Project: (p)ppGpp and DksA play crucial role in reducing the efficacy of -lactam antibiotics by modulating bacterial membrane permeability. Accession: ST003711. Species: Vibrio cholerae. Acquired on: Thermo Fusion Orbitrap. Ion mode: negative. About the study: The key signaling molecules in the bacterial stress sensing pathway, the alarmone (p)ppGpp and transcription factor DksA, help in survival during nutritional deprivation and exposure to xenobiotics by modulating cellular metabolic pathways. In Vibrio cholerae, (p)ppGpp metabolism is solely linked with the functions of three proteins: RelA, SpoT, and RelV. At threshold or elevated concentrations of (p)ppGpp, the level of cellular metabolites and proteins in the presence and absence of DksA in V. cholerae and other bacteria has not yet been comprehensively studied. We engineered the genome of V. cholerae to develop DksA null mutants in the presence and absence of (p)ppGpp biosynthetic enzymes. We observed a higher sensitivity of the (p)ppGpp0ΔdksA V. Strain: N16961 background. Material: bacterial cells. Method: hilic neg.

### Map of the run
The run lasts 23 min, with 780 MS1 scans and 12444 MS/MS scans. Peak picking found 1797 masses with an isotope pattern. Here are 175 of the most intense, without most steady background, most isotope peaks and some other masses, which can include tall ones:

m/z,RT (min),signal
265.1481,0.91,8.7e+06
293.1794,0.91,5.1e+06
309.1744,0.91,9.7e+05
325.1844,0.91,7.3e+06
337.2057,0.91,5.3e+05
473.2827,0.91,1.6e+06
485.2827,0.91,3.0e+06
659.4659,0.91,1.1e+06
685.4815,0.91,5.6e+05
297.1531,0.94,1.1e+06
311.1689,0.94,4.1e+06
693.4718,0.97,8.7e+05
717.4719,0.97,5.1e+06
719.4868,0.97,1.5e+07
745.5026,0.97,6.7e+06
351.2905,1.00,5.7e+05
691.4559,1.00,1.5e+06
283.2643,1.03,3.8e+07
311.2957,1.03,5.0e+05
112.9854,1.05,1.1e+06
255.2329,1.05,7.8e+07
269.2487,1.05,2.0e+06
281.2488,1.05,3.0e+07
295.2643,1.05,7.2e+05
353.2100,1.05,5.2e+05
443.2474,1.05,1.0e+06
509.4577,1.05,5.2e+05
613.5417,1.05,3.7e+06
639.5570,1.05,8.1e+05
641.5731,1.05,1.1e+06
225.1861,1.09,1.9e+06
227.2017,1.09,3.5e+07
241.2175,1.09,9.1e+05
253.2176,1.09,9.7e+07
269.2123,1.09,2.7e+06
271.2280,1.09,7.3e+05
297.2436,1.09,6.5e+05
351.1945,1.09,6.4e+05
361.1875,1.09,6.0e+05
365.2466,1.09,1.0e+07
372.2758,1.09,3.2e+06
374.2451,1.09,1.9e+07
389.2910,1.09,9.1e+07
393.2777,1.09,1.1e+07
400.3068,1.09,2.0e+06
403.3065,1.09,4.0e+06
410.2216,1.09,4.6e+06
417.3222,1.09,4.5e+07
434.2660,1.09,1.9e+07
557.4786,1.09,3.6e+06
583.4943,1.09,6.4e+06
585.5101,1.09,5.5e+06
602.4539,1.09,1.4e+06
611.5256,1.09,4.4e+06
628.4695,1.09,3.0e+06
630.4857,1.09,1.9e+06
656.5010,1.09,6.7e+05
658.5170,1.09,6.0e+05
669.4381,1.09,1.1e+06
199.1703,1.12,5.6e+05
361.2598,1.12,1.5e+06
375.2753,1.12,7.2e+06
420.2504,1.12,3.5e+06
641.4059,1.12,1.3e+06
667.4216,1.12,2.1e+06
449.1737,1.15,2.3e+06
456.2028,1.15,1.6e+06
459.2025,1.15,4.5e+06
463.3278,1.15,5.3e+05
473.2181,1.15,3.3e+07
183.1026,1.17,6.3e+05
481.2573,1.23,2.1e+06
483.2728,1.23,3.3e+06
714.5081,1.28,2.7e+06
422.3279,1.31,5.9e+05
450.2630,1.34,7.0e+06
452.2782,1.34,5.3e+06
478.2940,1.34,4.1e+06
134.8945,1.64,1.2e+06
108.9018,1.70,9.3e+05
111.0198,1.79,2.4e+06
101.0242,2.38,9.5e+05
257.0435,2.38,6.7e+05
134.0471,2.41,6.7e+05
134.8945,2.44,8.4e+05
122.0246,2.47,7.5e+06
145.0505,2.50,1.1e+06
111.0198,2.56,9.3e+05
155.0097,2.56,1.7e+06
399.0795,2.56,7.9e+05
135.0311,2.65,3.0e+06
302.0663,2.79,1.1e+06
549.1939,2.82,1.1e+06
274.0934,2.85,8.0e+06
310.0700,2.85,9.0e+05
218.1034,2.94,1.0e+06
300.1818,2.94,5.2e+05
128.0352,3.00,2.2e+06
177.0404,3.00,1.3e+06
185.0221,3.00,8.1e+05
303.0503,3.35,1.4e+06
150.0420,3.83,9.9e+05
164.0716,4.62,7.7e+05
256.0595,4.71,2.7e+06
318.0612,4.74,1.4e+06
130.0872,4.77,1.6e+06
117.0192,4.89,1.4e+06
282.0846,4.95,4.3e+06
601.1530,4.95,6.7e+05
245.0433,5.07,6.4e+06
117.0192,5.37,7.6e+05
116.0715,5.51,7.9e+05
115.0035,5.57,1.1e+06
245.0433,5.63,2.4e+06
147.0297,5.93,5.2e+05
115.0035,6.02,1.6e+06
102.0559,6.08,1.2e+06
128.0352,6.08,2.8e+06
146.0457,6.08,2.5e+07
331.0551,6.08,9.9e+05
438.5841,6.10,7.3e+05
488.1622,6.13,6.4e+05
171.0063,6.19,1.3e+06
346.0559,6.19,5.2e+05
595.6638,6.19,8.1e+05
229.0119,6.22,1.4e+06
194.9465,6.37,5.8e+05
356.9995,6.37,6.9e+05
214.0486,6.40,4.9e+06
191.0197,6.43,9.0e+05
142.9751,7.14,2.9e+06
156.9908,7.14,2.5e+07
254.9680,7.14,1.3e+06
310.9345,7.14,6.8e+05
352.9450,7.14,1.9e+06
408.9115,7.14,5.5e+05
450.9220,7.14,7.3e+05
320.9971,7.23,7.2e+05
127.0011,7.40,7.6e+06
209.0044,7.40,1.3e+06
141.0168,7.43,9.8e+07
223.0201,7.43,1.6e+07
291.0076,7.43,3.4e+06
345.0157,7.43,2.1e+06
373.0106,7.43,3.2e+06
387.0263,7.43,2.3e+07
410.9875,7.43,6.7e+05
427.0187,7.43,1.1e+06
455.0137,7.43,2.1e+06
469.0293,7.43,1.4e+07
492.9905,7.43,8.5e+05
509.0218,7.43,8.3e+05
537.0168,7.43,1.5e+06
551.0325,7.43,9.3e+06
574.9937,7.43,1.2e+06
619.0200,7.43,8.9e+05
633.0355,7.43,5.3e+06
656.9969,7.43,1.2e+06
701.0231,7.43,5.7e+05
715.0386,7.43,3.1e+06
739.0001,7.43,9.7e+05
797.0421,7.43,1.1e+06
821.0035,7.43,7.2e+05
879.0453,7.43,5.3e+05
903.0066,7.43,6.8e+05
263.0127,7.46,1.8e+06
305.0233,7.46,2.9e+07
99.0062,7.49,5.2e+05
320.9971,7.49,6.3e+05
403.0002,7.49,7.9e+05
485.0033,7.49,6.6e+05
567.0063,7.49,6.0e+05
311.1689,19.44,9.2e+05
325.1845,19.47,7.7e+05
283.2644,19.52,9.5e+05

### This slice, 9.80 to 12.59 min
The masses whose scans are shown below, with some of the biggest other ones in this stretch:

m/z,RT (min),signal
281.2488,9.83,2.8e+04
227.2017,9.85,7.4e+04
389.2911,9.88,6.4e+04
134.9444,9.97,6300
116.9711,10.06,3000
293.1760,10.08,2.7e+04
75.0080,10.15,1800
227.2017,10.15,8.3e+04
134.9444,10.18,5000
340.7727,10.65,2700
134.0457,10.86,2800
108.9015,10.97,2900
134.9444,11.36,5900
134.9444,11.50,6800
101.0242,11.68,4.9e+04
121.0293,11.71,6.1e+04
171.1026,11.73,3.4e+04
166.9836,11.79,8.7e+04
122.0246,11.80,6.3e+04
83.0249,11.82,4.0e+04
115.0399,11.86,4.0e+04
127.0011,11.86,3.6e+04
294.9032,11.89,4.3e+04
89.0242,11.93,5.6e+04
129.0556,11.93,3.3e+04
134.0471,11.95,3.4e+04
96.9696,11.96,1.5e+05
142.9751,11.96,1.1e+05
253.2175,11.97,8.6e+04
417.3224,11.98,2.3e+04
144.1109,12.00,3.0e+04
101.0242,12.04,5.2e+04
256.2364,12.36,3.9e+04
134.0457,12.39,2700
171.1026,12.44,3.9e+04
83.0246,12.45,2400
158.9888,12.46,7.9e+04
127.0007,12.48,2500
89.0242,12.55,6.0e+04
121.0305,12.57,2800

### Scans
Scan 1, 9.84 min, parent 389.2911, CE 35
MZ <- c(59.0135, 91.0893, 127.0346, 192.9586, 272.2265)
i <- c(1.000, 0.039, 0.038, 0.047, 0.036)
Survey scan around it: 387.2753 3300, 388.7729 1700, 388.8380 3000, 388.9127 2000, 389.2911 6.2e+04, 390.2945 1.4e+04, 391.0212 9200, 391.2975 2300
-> Composition C21H41O6-; not identified further.
Fragment ions: 59.0135 C2H3O2-

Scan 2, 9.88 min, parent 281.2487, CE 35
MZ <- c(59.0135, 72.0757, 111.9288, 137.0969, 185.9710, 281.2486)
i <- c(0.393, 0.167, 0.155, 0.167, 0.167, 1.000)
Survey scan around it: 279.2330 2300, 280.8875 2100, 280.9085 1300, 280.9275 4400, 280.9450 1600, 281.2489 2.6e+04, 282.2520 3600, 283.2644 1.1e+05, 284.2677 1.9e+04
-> Composition C18H33O2-; not identified further.
Fragment ions: 281.2486 C18H33O2- precursor; 137.0969 C9H13O-; 59.0135 C2H3O2-

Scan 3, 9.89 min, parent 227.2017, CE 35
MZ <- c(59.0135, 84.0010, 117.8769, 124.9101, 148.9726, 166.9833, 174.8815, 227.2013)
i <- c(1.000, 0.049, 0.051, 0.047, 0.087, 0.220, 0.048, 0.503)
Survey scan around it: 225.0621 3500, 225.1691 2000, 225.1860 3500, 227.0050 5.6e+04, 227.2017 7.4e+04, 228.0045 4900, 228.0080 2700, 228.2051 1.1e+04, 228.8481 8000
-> Ion C14H27O2-, likely [M-H]- of C14H28O2; structure open. Class: Fatty Acyls.
Ranked candidates for C14H28O2 [M-H]-: Dodecyl acetate, CCCCCCCCCCCCOC(C)=O (0.11); Myristic acid, CCCCCCCCCCCCCC(=O)O (0.10); not listed (0.79)
Fragment ions: 227.2013 C14H27O2- precursor; 59.0135 C2H3O2-

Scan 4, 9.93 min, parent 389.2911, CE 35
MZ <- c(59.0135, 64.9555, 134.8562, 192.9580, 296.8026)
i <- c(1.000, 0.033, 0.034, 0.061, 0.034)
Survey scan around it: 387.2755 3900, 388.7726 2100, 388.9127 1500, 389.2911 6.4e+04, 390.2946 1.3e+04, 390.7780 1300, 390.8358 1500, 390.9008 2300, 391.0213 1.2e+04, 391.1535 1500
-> Composition C21H41O6-; not identified further.
Fragment ions: 59.0135 C2H3O2-

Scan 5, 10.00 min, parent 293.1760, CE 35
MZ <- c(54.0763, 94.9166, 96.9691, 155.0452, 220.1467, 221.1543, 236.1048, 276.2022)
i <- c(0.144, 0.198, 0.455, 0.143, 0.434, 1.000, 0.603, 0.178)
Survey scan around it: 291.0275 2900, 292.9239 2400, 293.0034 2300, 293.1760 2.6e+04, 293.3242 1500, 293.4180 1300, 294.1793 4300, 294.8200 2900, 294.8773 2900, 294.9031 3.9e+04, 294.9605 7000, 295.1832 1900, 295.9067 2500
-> Composition C17H25O4-; not identified further.
Fragment ions: 236.1048 C13H16O4-•; 221.1543 C14H21O2-; 220.1467 C14H20O2-•

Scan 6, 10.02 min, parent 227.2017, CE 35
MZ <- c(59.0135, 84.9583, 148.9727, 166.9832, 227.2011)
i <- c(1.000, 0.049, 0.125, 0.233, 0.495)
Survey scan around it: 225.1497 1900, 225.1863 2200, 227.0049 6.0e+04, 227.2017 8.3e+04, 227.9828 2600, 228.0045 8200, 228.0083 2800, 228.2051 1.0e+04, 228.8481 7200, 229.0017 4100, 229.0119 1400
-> Ion C14H27O2-, likely [M-H]- of C14H28O2; structure open. Class: Fatty Acyls.
Ranked candidates for C14H28O2 [M-H]-: Dodecyl acetate, CCCCCCCCCCCCOC(C)=O (0.11); Myristic acid, CCCCCCCCCCCCCC(=O)O (0.10); not listed (0.79)
Fragment ions: 227.2011 C14H27O2- precursor; 59.0135 C2H3O2-

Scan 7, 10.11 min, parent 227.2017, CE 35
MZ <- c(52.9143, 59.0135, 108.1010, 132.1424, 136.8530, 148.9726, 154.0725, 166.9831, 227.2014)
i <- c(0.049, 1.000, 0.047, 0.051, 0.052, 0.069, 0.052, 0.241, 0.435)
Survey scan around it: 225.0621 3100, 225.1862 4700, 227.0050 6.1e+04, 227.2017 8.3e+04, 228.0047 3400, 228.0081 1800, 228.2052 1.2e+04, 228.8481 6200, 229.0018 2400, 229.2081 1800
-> Ion C14H27O2-, likely [M-H]- of C14H28O2; structure open. Class: Fatty Acyls.
Ranked candidates for C14H28O2 [M-H]-: Dodecyl acetate, CCCCCCCCCCCCOC(C)=O (0.11); Myristic acid, CCCCCCCCCCCCCC(=O)O (0.10); not listed (0.79)
Fragment ions: 227.2014 C14H27O2- precursor; 59.0135 C2H3O2-

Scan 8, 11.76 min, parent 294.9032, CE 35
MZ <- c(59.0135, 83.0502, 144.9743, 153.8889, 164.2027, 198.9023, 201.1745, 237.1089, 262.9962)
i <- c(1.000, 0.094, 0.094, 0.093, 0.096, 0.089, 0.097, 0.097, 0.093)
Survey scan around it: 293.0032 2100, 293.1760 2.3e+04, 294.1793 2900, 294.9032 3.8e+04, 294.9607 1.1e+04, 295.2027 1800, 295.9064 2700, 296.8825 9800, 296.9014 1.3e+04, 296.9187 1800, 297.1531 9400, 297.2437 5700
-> Likely salt cluster ion: C4H6O8ClK2-. A better scan would help confirm this.

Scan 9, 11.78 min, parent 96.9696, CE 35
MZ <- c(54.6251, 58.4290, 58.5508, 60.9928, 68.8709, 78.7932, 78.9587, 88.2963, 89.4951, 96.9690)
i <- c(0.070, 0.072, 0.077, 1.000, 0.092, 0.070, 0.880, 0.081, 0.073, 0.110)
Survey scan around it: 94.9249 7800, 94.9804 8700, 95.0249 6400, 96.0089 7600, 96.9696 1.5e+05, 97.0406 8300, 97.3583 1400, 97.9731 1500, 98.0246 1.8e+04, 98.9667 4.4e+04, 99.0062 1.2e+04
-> Ion CH2ClO3-, likely [M-H]- of CH3ClO3; structure open. A better scan would help confirm this.
Ranked candidates: chloromethanetriol, OC(O)(O)Cl as [M-H]- (0.28); Carbonic acid, O=C(O)O as [M+Cl]- (0.09); not listed (0.63)
Fragment ions: 96.9690 CH2ClO3- precursor; 78.9587 CClO2-; 60.9928 CHO3-

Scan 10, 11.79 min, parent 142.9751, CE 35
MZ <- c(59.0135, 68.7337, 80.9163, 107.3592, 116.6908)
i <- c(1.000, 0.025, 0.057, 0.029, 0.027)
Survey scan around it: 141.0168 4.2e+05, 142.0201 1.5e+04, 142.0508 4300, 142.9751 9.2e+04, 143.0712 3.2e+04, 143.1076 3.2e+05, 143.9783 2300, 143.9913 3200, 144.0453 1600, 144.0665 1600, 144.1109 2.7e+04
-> Best ion formula, uncertain: C2H4ClO5-. This ion alone may not settle the call. The spectrum may be mixed.

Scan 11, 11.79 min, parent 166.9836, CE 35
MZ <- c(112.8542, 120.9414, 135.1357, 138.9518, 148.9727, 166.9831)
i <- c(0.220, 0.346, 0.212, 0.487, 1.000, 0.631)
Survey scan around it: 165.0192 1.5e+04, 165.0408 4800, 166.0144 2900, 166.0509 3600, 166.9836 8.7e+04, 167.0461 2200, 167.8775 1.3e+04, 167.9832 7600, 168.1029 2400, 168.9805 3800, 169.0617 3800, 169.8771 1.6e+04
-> Likely inorganic or metal-containing ion.

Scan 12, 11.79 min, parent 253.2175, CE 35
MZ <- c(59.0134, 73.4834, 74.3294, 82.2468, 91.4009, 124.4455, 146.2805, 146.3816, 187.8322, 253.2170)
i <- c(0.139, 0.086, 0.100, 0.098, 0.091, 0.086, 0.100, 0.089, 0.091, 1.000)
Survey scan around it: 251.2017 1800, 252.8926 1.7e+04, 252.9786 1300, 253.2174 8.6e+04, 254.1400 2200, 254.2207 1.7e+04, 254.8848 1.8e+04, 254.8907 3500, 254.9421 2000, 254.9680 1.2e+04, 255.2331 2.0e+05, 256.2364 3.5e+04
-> Best ion formula, uncertain: C16H29O2-. A better scan would help confirm this.

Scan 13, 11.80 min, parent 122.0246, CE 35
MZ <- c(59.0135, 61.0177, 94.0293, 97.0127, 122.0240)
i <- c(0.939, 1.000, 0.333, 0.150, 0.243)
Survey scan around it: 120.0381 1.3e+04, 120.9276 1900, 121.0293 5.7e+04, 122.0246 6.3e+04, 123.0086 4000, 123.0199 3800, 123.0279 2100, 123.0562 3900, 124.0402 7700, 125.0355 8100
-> Composition C6H4NO2-; not identified further. A better scan would help confirm this.

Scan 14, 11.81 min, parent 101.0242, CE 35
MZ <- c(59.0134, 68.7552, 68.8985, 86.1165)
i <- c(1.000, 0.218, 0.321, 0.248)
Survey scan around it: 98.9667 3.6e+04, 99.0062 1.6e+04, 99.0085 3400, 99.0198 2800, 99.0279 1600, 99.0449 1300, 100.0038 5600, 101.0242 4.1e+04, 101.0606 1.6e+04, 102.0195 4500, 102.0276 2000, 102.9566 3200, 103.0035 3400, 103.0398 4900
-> Composition C4H5O3-; not identified further. A better scan would help confirm this.
Fragment ions: 59.0134 C2H3O2-

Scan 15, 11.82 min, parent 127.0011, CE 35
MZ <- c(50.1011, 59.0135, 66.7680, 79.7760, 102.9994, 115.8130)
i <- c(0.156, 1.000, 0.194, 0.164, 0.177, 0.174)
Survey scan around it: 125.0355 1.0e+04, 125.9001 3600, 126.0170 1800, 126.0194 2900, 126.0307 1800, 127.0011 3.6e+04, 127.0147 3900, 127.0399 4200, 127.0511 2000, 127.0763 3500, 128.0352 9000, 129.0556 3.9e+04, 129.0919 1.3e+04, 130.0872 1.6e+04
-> Ion C3H4NaO4-, likely [M+Na-2H]- of C3H6O4; structure open. This ion alone may not settle the call.
Fragment ions: 59.0135 C2H3O2-

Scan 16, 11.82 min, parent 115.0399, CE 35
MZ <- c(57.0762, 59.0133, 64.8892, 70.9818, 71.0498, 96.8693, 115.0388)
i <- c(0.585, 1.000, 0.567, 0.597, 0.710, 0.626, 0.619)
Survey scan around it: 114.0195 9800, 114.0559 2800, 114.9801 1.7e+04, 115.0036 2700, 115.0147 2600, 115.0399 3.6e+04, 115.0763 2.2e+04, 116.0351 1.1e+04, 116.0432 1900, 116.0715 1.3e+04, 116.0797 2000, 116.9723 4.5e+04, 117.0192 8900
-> Best ion formula, uncertain: C5H7O3-. Some main peaks are unassigned, so the spectrum may be mixed. The spectrum may be mixed.

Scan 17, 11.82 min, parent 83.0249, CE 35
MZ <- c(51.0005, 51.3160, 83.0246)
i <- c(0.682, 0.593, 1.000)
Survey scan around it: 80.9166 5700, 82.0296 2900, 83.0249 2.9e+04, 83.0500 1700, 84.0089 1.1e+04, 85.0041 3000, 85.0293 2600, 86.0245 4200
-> Best ion formula, uncertain: C3H3N2O-. A better scan would help confirm this. Some main peaks are unassigned, so the spectrum may be mixed.

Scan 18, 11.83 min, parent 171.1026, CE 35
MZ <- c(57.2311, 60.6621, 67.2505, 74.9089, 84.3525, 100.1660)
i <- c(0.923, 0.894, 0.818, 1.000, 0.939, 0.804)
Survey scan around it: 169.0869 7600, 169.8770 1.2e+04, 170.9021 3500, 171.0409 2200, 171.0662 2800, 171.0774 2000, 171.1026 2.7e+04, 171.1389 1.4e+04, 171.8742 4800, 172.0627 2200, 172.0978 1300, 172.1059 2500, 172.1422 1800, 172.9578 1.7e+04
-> Composition C9H15O3-; not identified further. A better scan would help confirm this. Some main peaks are unassigned, so the spectrum may be mixed.

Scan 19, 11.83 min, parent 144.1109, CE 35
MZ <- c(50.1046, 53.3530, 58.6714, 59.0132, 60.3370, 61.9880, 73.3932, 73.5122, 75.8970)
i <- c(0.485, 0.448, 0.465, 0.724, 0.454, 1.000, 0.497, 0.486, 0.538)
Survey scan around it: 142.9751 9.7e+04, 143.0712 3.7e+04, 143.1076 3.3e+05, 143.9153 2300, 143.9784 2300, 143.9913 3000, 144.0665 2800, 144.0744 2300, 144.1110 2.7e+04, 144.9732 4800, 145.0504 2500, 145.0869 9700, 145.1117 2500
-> Best ion formula, uncertain: C8H15O2-. The selected precursor is its M+1 isotope peak.

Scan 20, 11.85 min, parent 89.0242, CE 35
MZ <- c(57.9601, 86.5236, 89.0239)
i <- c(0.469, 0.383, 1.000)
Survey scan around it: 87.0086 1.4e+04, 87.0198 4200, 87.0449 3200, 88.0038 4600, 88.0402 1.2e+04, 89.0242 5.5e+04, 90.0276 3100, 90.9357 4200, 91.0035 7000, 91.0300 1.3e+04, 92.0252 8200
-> Composition C3H5O3-; not identified further. May be an in-source fragment.

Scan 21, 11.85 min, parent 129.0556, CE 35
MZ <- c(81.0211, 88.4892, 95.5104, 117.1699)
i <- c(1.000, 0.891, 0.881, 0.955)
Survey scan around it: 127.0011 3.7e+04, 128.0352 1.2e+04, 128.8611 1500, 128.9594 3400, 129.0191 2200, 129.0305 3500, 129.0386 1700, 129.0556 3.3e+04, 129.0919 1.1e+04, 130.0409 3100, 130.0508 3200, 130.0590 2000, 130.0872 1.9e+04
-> Best ion formula, uncertain: C6H9O3-. A better scan would help confirm this. Some main peaks are unassigned, so the spectrum may be mixed.

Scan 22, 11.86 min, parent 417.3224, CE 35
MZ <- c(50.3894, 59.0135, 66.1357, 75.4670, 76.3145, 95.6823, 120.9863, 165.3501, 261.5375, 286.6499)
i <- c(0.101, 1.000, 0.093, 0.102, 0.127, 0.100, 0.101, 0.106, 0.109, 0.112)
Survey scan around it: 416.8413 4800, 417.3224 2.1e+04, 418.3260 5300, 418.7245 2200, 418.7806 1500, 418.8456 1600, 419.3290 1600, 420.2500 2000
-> Composition C23H45O6-; not identified further.
Fragment ions: 59.0135 C2H3O2-

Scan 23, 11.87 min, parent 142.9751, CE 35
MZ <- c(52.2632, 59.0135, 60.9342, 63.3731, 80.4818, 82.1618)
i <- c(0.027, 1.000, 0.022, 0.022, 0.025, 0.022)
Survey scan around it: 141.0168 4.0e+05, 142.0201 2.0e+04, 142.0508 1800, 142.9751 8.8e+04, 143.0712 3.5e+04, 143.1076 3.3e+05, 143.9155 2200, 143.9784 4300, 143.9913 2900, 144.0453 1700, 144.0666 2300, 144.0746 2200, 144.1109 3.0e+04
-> Best ion formula, uncertain: C2H4ClO5-. This ion alone may not settle the call. The spectrum may be mixed.

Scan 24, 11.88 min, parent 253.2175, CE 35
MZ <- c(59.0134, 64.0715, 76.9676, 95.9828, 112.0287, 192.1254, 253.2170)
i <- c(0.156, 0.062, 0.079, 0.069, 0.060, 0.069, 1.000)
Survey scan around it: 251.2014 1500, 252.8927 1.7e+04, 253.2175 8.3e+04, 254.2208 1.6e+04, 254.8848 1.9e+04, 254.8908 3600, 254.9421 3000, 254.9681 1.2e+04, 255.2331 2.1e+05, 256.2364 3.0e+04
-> Best ion formula, uncertain: C16H29O2-.

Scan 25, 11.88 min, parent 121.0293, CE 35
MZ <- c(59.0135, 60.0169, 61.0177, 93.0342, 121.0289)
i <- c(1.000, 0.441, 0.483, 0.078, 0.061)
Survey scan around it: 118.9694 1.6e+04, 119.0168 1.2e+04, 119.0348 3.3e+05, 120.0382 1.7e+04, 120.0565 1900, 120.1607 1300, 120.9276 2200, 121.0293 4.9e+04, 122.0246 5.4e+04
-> Ion C7H5O2-, likely [M-H]- of C7H6O2; structure open.

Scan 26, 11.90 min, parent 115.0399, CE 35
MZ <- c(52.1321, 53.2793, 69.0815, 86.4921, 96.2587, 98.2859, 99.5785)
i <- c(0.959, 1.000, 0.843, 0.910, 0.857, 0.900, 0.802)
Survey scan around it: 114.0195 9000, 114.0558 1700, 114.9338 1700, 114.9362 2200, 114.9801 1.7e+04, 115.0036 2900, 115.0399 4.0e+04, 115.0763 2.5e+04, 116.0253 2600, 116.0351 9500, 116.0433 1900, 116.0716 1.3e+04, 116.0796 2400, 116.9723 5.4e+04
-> Best ion formula, uncertain: C5H7O3-. A better scan would help confirm this. Some main peaks are unassigned, so the spectrum may be mixed. The spectrum may be mixed.

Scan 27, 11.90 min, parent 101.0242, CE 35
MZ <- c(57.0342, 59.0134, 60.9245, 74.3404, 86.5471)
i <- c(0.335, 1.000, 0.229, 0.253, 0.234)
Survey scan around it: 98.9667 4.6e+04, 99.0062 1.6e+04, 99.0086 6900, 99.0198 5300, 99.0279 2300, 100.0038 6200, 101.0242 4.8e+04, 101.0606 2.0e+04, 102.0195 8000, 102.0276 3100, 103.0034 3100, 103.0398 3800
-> Best ion formula, uncertain: C4H5O3-.
Fragment ions: 59.0134 C2H3O2-; 57.0342 C3H5O-

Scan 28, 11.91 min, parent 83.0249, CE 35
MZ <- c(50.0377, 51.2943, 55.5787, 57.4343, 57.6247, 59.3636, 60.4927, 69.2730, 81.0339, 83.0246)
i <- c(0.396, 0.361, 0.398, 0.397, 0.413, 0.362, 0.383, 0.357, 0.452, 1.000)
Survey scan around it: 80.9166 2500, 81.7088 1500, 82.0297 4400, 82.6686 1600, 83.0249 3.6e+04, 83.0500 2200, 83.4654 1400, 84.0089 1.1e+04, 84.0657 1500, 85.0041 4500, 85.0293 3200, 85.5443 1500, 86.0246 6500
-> Best ion formula, uncertain: C3H3N2O-. A better scan would help confirm this. Some main peaks are unassigned, so the spectrum may be mixed.

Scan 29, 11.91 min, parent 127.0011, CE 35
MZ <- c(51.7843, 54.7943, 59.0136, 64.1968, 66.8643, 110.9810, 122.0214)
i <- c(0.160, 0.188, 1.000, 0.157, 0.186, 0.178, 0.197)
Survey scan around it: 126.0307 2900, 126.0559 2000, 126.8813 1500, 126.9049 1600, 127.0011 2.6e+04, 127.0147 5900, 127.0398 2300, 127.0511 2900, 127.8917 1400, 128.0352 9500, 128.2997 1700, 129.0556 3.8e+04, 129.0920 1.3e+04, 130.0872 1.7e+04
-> Best ion formula, uncertain: C3H4NaO4-. This ion alone may not settle the call. Some main peaks are unassigned, so the spectrum may be mixed.

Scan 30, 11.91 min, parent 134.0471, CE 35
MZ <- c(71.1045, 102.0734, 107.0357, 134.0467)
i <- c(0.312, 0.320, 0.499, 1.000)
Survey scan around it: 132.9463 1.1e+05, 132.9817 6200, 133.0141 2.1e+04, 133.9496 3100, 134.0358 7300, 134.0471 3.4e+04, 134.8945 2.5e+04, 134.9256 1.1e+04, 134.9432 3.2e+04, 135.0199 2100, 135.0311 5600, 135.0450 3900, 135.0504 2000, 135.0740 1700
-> Best ion formula, uncertain: C5H4N5-.

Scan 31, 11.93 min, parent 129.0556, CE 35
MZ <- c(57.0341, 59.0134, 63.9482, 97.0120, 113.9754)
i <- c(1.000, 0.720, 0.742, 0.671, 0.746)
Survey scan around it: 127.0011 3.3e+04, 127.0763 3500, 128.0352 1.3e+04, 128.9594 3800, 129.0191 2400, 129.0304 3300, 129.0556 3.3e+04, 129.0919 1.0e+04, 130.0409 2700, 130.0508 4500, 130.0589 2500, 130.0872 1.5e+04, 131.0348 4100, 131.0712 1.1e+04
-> Best ion formula, uncertain: C6H9O3-. Some main peaks are unassigned, so the spectrum may be mixed.

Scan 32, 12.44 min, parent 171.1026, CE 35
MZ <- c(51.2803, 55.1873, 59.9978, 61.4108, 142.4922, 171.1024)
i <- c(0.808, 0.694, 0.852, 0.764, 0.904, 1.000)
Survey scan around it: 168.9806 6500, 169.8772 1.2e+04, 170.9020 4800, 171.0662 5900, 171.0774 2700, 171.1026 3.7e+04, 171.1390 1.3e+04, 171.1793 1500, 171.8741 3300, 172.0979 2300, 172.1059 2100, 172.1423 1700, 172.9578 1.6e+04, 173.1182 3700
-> Best ion formula, uncertain: C9H15O3-. A better scan would help confirm this. Some main peaks are unassigned, so the spectrum may be mixed.

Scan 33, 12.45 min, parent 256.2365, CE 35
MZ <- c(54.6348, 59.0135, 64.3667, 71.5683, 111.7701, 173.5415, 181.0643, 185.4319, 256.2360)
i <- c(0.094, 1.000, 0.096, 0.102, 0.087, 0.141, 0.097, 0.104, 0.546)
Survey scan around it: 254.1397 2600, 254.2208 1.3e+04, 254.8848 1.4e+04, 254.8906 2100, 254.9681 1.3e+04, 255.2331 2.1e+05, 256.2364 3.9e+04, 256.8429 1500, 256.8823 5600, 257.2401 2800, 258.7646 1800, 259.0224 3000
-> Ion C16H31O2-, likely [M-H]- of C16H32O2; structure open. The selected precursor is its M+1 isotope peak.

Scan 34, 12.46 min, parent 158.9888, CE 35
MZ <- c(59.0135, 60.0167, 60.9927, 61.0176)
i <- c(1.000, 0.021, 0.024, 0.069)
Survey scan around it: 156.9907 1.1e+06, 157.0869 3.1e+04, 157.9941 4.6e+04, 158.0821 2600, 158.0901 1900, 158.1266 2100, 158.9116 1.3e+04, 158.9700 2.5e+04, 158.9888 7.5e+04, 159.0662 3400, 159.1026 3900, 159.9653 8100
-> Tentative formulas, best first: C3H8ClO3S-, score 0.13.

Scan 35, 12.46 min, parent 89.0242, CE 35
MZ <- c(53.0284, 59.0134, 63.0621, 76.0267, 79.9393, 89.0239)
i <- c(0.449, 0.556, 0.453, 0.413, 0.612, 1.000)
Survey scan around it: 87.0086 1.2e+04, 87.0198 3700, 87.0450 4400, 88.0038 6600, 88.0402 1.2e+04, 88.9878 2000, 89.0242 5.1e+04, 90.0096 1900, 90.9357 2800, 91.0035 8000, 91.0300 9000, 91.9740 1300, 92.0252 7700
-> Composition C3H5O3-; not identified further. May be an in-source fragment. Some main peaks are unassigned, so the spectrum may be mixed.

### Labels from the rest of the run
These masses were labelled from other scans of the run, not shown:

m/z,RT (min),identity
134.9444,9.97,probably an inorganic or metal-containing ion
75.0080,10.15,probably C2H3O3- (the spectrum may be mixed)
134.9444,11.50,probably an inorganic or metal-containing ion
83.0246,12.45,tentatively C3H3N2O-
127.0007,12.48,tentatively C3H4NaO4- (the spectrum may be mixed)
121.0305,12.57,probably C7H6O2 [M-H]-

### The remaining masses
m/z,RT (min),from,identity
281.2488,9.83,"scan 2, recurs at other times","C18H33O2- (perhaps background, or a peak's tail)"
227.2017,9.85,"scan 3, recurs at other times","probably C14H28O2 [M-H]- (perhaps background, or a peak's tail)"
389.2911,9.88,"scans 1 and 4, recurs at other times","C21H41O6- (perhaps background, or a peak's tail)"
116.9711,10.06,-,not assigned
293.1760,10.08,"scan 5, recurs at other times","C17H25O4- (perhaps background, or a peak's tail)"
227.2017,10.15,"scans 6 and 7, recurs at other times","probably C14H28O2 [M-H]- (perhaps background, or a peak's tail)"
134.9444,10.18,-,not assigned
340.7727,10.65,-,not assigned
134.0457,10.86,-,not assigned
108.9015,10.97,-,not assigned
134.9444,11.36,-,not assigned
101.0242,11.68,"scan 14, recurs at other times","probably C4H5O3- (perhaps background, or a peak's tail)"
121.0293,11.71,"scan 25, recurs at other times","probably C7H6O2 [M-H]- (perhaps background, or a peak's tail)"
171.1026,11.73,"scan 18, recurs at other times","probably C9H15O3- (the spectrum may be mixed) (perhaps background, or a peak's tail)"
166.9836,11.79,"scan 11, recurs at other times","probably an inorganic or metal-containing ion (perhaps background, or a peak's tail)"
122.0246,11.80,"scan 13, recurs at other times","probably C6H4NO2- (perhaps background, or a peak's tail)"
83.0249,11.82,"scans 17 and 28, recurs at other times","tentatively C3H3N2O- (the spectrum may be mixed) (perhaps background, or a peak's tail)"
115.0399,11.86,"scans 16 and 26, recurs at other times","tentatively C5H7O3- (the spectrum may be mixed) (perhaps background, or a peak's tail)"
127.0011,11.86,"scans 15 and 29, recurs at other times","probably C3H6O4 [M+Na-2H]- (perhaps background, or a peak's tail)"
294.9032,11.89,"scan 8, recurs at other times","probably a salt cluster ion (perhaps background, or a peak's tail)"
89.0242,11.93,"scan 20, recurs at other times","probably C3H5O3- (perhaps background, or a peak's tail)"
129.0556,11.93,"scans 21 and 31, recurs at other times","tentatively C6H9O3- (the spectrum may be mixed) (perhaps background, or a peak's tail)"
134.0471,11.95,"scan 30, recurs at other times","tentatively C5H4N5- (perhaps background, or a peak's tail)"
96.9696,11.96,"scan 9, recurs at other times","probably CH3ClO3 [M-H]- (perhaps background, or a peak's tail)"
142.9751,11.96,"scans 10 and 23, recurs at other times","tentatively C2H4ClO5- (the spectrum may be mixed) (perhaps background, or a peak's tail)"
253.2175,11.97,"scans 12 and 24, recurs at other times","tentatively C16H29O2- (perhaps background, or a peak's tail)"
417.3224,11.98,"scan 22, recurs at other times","C23H45O6- (perhaps background, or a peak's tail)"
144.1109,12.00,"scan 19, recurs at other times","perhaps an isotope peak of C8H15O2- (perhaps background, or a peak's tail)"
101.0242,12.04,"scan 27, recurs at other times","tentatively C4H5O3- (perhaps background, or a peak's tail)"
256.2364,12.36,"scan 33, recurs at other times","perhaps an isotope peak of C16H31O2- (perhaps background, or a peak's tail)"
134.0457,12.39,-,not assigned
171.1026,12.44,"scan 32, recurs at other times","tentatively C9H15O3- (the spectrum may be mixed) (perhaps background, or a peak's tail)"
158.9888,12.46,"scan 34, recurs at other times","not assigned (perhaps background, or a peak's tail)"
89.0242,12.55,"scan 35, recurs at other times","probably C3H5O3- (the spectrum may be mixed) (perhaps background, or a peak's tail)"